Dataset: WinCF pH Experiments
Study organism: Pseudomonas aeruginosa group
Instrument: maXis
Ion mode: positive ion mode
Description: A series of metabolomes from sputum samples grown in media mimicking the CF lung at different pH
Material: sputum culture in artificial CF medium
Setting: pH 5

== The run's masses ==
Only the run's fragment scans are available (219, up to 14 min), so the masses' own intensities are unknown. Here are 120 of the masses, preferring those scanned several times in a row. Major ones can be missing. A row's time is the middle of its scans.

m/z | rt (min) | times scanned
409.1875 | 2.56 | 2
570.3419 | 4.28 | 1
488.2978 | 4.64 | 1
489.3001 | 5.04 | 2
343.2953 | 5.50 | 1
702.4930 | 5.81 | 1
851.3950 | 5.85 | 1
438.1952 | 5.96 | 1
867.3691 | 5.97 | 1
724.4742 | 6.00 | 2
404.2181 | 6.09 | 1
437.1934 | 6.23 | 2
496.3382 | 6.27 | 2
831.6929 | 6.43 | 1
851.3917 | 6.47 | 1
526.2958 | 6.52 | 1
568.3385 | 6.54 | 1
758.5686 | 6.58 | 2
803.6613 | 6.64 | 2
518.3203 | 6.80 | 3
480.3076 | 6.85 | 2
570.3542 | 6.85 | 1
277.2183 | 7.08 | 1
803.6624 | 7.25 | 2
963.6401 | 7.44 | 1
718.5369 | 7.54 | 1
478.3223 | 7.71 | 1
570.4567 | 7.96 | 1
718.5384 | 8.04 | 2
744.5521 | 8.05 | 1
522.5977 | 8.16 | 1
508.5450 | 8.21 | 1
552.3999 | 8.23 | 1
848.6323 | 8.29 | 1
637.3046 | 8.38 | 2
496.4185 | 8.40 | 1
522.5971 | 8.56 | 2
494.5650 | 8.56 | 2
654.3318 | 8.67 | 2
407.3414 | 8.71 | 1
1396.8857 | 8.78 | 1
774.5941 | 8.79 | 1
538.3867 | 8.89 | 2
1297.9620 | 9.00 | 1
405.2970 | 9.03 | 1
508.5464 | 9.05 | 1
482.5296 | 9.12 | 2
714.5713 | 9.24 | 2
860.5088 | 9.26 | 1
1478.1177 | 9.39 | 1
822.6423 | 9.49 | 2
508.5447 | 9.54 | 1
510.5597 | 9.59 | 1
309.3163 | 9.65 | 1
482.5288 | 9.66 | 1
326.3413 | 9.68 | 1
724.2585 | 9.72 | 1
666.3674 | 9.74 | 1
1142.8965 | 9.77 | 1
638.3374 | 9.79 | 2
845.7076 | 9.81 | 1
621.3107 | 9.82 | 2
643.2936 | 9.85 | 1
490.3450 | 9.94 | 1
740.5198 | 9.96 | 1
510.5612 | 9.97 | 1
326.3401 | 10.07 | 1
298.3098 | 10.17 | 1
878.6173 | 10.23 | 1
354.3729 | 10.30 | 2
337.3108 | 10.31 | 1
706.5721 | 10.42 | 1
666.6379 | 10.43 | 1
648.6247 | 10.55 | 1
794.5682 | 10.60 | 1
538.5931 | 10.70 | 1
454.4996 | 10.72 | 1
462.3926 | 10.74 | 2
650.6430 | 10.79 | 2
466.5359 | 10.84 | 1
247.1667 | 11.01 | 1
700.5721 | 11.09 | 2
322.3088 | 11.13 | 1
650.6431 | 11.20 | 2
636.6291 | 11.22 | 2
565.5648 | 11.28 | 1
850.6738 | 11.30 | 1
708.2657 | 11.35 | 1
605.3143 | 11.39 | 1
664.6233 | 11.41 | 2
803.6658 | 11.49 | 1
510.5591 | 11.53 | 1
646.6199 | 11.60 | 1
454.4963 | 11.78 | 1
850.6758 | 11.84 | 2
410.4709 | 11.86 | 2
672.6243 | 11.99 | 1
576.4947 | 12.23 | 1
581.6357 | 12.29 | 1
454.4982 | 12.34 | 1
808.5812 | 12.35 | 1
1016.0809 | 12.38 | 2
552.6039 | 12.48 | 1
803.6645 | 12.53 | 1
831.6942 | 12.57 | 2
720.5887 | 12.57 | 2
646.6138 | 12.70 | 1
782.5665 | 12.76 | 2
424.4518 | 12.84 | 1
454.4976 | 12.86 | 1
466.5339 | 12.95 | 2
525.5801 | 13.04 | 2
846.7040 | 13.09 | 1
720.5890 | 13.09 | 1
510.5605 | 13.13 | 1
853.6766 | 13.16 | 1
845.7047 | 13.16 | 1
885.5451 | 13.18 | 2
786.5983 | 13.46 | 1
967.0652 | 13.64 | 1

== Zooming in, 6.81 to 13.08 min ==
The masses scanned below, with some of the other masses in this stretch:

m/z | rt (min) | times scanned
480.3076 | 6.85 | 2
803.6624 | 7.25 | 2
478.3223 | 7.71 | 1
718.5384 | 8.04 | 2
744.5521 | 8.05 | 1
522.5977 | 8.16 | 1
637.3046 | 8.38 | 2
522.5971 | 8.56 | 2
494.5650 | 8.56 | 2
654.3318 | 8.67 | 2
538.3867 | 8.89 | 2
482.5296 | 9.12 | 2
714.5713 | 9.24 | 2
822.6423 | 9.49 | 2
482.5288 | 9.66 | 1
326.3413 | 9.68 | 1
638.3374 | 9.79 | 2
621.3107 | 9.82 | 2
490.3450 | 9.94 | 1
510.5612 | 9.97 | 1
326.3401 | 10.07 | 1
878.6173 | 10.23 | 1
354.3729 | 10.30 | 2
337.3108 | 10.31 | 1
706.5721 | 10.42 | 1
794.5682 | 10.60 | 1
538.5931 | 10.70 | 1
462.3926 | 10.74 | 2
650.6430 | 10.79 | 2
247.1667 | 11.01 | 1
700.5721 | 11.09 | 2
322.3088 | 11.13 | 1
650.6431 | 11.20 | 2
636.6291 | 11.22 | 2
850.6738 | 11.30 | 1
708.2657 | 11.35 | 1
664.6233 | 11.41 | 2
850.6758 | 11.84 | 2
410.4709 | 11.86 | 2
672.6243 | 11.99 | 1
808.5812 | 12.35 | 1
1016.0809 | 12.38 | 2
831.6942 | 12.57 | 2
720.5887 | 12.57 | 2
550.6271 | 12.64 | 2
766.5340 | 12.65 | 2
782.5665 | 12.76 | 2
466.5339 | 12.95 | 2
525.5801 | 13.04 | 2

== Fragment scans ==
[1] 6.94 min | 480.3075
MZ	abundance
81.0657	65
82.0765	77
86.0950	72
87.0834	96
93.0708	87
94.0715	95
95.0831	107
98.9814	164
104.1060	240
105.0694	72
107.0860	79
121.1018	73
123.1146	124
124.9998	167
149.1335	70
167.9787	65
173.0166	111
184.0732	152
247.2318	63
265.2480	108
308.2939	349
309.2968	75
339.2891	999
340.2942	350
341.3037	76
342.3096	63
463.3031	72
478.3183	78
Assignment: Composition C23H47NO7P+; not identified further. Estimated probability 1.00. Likely class: Glycerophospholipids.
Fragment ions: 341.3037: C21H41O3+; 339.2891: C21H39O3+; 308.2939: C20H38NO+; 124.9998: C2H6O4P+; 121.1018: C9H13+; 107.0860: C8H11+; 105.0694: C8H9+; 104.1060: C5H14NO+; 93.0708: C7H9+

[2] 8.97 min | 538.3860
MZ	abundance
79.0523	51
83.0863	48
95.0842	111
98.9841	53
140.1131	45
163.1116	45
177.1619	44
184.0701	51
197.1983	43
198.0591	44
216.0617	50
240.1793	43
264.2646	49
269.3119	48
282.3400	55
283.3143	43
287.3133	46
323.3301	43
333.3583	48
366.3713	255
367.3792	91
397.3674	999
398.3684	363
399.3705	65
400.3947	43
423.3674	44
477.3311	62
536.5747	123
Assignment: Composition C27H57NO7P+; not identified further. Estimated probability 0.91. Likely class: Glycerophospholipids.
Fragment ions: 477.3311: C25H50O6P+ (loss of C2H7NO); 397.3674: C25H49O3+; 366.3713: C24H48NO+; 323.3301: C22H43O+; 216.0617: C5H15NO6P+; 163.1116: C11H15O+; 98.9841: H4O4P+; 83.0863: C6H11+

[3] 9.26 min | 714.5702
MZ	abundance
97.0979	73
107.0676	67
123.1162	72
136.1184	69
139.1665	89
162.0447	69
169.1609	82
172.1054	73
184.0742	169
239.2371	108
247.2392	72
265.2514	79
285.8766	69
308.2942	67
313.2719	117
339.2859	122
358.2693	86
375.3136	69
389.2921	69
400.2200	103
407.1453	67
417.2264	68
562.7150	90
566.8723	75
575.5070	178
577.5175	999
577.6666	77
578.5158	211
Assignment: Fragments with one fitting formula: 123.1162 C9H15+.

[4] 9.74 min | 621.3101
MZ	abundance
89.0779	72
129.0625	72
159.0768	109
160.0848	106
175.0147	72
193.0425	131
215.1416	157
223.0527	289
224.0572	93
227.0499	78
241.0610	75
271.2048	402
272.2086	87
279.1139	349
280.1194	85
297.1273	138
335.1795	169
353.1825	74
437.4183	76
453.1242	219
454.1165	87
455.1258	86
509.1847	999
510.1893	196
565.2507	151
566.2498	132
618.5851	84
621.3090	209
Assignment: Ion C33H51O7P2+, likely [M+H]+ of C33H50O7P2; structure open. Estimated probability 0.92.
Fragment ions: 621.3090: C33H51O7P2+ (precursor); 565.2507: C29H43O7P2+ (loss of C4H8); 509.1847: C25H35O7P2+; 453.1242: C21H27O7P2+; 335.1795: C26H23+; 297.1273: C22H17O+; 279.1139: C15H20O3P+; 271.2048: C19H27O+; 241.0610: C11H14O4P+; 215.1416: C15H19O+; 175.0147: C6H8O4P+

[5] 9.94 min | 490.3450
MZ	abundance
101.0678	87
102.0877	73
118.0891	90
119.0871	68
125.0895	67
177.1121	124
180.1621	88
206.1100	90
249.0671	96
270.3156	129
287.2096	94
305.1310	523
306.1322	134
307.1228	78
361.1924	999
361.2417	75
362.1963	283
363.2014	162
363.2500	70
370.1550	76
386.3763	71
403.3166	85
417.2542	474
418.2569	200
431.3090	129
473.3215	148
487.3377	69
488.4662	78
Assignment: Best ion formula, uncertain: C29H49NO3P+. Another ion of the same compound would help confirm this. Estimated probability 0.62.
Fragment ions: 417.2542: C25H38O3P+ (loss of C4H11N); 386.3763: C27H48N+; 361.1924: C21H30O3P+; 305.1310: C17H22O3P+; 270.3156: C18H40N+; 249.0671: C13H14O3P+

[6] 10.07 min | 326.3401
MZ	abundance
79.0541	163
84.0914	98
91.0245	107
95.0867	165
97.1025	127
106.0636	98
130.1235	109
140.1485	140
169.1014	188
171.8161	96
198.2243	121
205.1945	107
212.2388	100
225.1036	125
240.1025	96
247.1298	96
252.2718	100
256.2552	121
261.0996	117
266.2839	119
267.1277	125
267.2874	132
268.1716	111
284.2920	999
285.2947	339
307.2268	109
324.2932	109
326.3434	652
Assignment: Best ion formula, uncertain: C21H44NO+. This scan alone may not settle the call.

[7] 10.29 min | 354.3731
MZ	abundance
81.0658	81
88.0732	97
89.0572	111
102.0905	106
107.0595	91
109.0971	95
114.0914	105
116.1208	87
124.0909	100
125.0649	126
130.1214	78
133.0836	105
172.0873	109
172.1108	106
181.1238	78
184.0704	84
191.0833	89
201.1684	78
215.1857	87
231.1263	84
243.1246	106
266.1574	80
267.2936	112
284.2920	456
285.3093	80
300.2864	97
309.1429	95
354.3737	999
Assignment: Best ion formula, uncertain: C23H48NO+.

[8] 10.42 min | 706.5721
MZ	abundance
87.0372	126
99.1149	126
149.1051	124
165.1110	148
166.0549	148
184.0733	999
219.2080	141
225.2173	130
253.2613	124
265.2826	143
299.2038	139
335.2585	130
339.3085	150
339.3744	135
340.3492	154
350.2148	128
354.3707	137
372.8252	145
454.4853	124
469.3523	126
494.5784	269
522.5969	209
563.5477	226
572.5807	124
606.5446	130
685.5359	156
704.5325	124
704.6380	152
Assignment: [M+H]+ of PC O-31:0, C39H80NO7P (rule-based lipid annotation).
Fragment ions: 606.5446: C38H72NO4+; 522.5969: C36H76N+; 354.3707: C23H48NO+; 335.2585: C21H35O3+; 165.1110: C7H17O4+

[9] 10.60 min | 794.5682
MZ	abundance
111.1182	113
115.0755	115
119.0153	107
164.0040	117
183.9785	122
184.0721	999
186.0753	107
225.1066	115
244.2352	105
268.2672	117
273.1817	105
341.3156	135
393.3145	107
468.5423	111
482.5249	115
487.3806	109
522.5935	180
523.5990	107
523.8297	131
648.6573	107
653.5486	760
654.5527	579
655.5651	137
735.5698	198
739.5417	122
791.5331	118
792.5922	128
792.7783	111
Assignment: Composition C45H81NO8P+; not identified further. Estimated probability 0.93. Likely class: Glycerophospholipids.
Fragment ions: 735.5698: C44H80O6P+ (loss of CHNO2); 655.5651: C43H75O4+; 653.5486: C43H73O4+; 522.5935: C36H76N+; 487.3806: C31H51O4+; 115.0755: C6H11O2+

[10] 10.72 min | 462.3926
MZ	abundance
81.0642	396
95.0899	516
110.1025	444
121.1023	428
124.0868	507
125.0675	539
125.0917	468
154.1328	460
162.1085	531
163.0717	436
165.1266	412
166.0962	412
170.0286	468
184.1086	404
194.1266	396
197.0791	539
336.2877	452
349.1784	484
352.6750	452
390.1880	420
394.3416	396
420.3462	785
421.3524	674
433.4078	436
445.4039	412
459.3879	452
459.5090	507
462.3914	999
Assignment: Best ion formula, uncertain: C27H53NNaO3+. Another ion of the same compound would help confirm this. Some main peaks are unassigned, so the spectrum may be mixed.

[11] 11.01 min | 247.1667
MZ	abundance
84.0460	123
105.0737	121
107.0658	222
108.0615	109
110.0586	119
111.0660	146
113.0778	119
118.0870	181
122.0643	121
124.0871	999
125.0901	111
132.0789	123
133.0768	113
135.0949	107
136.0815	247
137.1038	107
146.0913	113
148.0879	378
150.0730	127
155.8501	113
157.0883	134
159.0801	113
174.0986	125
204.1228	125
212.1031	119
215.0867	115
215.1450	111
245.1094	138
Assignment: Possibly a dimer of the ion at 124.0871. Fragments with one fitting formula: 118.0870 C5H12NO2+, 111.0660 C4H7N4+.

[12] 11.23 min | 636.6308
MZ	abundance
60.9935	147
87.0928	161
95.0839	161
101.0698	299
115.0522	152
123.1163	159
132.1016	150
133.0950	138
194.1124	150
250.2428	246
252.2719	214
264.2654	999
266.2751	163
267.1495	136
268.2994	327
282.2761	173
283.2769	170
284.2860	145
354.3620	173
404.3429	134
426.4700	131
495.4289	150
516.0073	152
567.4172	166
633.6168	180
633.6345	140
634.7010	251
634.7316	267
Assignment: Best ion formula, uncertain: C41H82NO3+. Some main peaks are unassigned, so the spectrum may be mixed.

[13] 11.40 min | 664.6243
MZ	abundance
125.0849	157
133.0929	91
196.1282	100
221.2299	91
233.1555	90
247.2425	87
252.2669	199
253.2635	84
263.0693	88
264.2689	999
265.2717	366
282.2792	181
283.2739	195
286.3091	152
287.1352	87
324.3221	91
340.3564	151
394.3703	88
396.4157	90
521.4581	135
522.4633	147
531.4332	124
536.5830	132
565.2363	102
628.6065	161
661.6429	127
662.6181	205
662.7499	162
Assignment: Probably Cer 42:2;O3, C42H81NO4, as [M+H]+. Estimated probability 0.74.
Fragment ions: 521.4581: C33H61O4+; 340.3564: C22H46NO+; 286.3091: C18H40NO+; 282.2792: C18H36NO+; 264.2689: C18H34N+; 252.2669: C17H34N+; 247.2425: C18H31+

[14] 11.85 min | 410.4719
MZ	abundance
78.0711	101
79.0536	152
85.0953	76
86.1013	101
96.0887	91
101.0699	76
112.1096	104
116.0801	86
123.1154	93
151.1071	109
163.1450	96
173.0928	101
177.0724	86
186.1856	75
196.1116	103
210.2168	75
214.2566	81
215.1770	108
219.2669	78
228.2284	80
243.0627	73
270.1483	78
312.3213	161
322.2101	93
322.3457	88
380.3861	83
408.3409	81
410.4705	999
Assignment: Best ion formula, uncertain: C28H60N+. This scan alone may not settle the call.

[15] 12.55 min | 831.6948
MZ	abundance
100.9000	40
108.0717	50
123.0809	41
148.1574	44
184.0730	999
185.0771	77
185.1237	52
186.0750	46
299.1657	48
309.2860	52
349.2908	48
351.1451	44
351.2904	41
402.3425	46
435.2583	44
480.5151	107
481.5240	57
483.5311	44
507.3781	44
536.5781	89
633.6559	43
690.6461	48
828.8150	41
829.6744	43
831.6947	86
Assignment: Best ion formula, uncertain: C47H96N2O7P+. Estimated probability 0.74.
Fragment ions: 831.6947: C47H96N2O7P+ (precursor); 633.6559: C43H85O2+; 536.5781: C36H74NO+; 507.3781: C27H56O6P+; 480.5151: C32H66NO+; 349.2908: C26H37+; 123.0809: C8H11O+

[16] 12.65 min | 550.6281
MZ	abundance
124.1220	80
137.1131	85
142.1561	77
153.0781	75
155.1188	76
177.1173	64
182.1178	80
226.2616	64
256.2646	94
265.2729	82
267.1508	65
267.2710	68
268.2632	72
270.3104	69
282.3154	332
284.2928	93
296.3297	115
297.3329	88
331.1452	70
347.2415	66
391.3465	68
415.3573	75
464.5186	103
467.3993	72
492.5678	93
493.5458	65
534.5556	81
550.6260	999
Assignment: Best ion formula, uncertain: C38H80N+.

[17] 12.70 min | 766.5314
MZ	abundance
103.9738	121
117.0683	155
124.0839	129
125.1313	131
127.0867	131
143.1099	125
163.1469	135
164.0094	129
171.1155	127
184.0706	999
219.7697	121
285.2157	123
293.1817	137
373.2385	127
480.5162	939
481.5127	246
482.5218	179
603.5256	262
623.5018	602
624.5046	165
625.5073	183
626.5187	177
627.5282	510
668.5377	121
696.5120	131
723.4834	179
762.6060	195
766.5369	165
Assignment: Fragments with one fitting formula: 127.0867 C6H11N2O+, 125.1313 C9H17+.

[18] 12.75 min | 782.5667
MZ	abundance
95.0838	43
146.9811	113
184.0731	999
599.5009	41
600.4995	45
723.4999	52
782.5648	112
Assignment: A weak lead: PC 36:4, C44H80NO8P, [M+H]+. Estimated probability 0.64.
Fragment ions: 782.5648: C44H81NO8P+ (precursor); 723.4999: C41H72O8P+ (loss of C3H9N); 600.4995: C38H66NO4+; 599.5009: C39H67O4+

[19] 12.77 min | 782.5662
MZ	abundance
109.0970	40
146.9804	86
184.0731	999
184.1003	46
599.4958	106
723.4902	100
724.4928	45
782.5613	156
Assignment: Composition C42H82NNaO8P+; not identified further. Estimated probability 0.97. Likely class: Glycerophospholipids.
Fragment ions: 782.5613: C42H82NNaO8P+ (precursor); 723.4902: C39H73NaO8P+ (loss of C3H9N)

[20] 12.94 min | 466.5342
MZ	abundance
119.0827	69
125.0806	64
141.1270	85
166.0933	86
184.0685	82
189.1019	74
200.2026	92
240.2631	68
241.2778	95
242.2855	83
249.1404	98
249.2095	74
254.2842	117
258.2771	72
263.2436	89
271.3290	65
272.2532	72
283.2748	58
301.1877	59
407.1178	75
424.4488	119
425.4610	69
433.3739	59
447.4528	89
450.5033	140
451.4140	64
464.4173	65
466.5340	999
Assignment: Best ion formula, uncertain: C32H68N+.

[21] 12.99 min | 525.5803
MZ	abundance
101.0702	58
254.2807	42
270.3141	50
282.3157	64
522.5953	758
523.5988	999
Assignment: Likely inorganic or metal-containing ion. Estimated probability 0.80.

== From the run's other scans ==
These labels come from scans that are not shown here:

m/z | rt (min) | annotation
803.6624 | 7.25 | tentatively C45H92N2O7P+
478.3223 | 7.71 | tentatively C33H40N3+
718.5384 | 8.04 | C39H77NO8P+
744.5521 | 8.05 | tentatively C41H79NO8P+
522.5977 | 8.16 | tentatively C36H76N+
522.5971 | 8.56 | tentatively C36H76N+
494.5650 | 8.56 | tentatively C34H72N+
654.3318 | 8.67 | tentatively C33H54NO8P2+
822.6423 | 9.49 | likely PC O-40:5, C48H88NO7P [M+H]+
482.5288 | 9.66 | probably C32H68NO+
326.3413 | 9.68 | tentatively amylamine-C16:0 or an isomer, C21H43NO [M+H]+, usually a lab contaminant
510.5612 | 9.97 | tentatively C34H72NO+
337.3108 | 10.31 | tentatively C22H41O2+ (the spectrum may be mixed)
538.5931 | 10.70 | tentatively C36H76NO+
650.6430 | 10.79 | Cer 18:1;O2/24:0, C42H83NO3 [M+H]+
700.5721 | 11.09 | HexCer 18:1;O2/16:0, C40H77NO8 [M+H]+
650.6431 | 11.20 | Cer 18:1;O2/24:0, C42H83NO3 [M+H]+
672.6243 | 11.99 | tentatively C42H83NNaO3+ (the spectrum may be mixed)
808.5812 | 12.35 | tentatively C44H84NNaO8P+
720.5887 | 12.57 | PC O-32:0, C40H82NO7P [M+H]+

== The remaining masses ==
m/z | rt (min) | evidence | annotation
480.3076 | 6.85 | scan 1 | C23H47NO7P+
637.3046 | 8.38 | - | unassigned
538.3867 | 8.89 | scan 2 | C27H57NO7P+
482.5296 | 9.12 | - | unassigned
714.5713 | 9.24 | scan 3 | unassigned
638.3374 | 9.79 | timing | probably [M+NH4]+ of the molecule that gives 621.3107 (C33H50O7P2)
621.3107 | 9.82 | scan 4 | probably C33H50O7P2 [M+H]+
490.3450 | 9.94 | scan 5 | tentatively C29H49NO3P+
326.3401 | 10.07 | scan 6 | tentatively C21H44NO+
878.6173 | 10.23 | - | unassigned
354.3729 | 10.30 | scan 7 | tentatively C23H48NO+
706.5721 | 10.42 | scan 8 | PC O-31:0, C39H80NO7P [M+H]+
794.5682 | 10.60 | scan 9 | C45H81NO8P+
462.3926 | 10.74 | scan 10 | tentatively C27H53NNaO3+ (the spectrum may be mixed)
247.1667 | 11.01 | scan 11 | unassigned
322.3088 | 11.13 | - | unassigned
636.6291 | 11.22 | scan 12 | tentatively C41H82NO3+ (the spectrum may be mixed)
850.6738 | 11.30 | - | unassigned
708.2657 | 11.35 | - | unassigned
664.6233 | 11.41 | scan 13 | likely Cer 42:2;O3, C42H81NO4 [M+H]+
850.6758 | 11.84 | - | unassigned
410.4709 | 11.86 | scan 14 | tentatively C28H60N+
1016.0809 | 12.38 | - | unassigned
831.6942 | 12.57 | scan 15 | tentatively C47H96N2O7P+
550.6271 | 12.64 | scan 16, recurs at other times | tentatively C38H80N+ (perhaps background, or a peak's tail)
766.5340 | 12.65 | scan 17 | unassigned
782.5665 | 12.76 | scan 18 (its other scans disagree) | tentatively PC 36:4, C44H80NO8P [M+H]+
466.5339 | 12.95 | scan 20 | tentatively C32H68N+
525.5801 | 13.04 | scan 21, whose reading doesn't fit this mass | unassigned

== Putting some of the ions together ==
- At 9.82 min, 2 masses probably come from one molecule, C33H50O7P2: 621.3107 [M+H]+ and 638.3374 [M+NH4]+.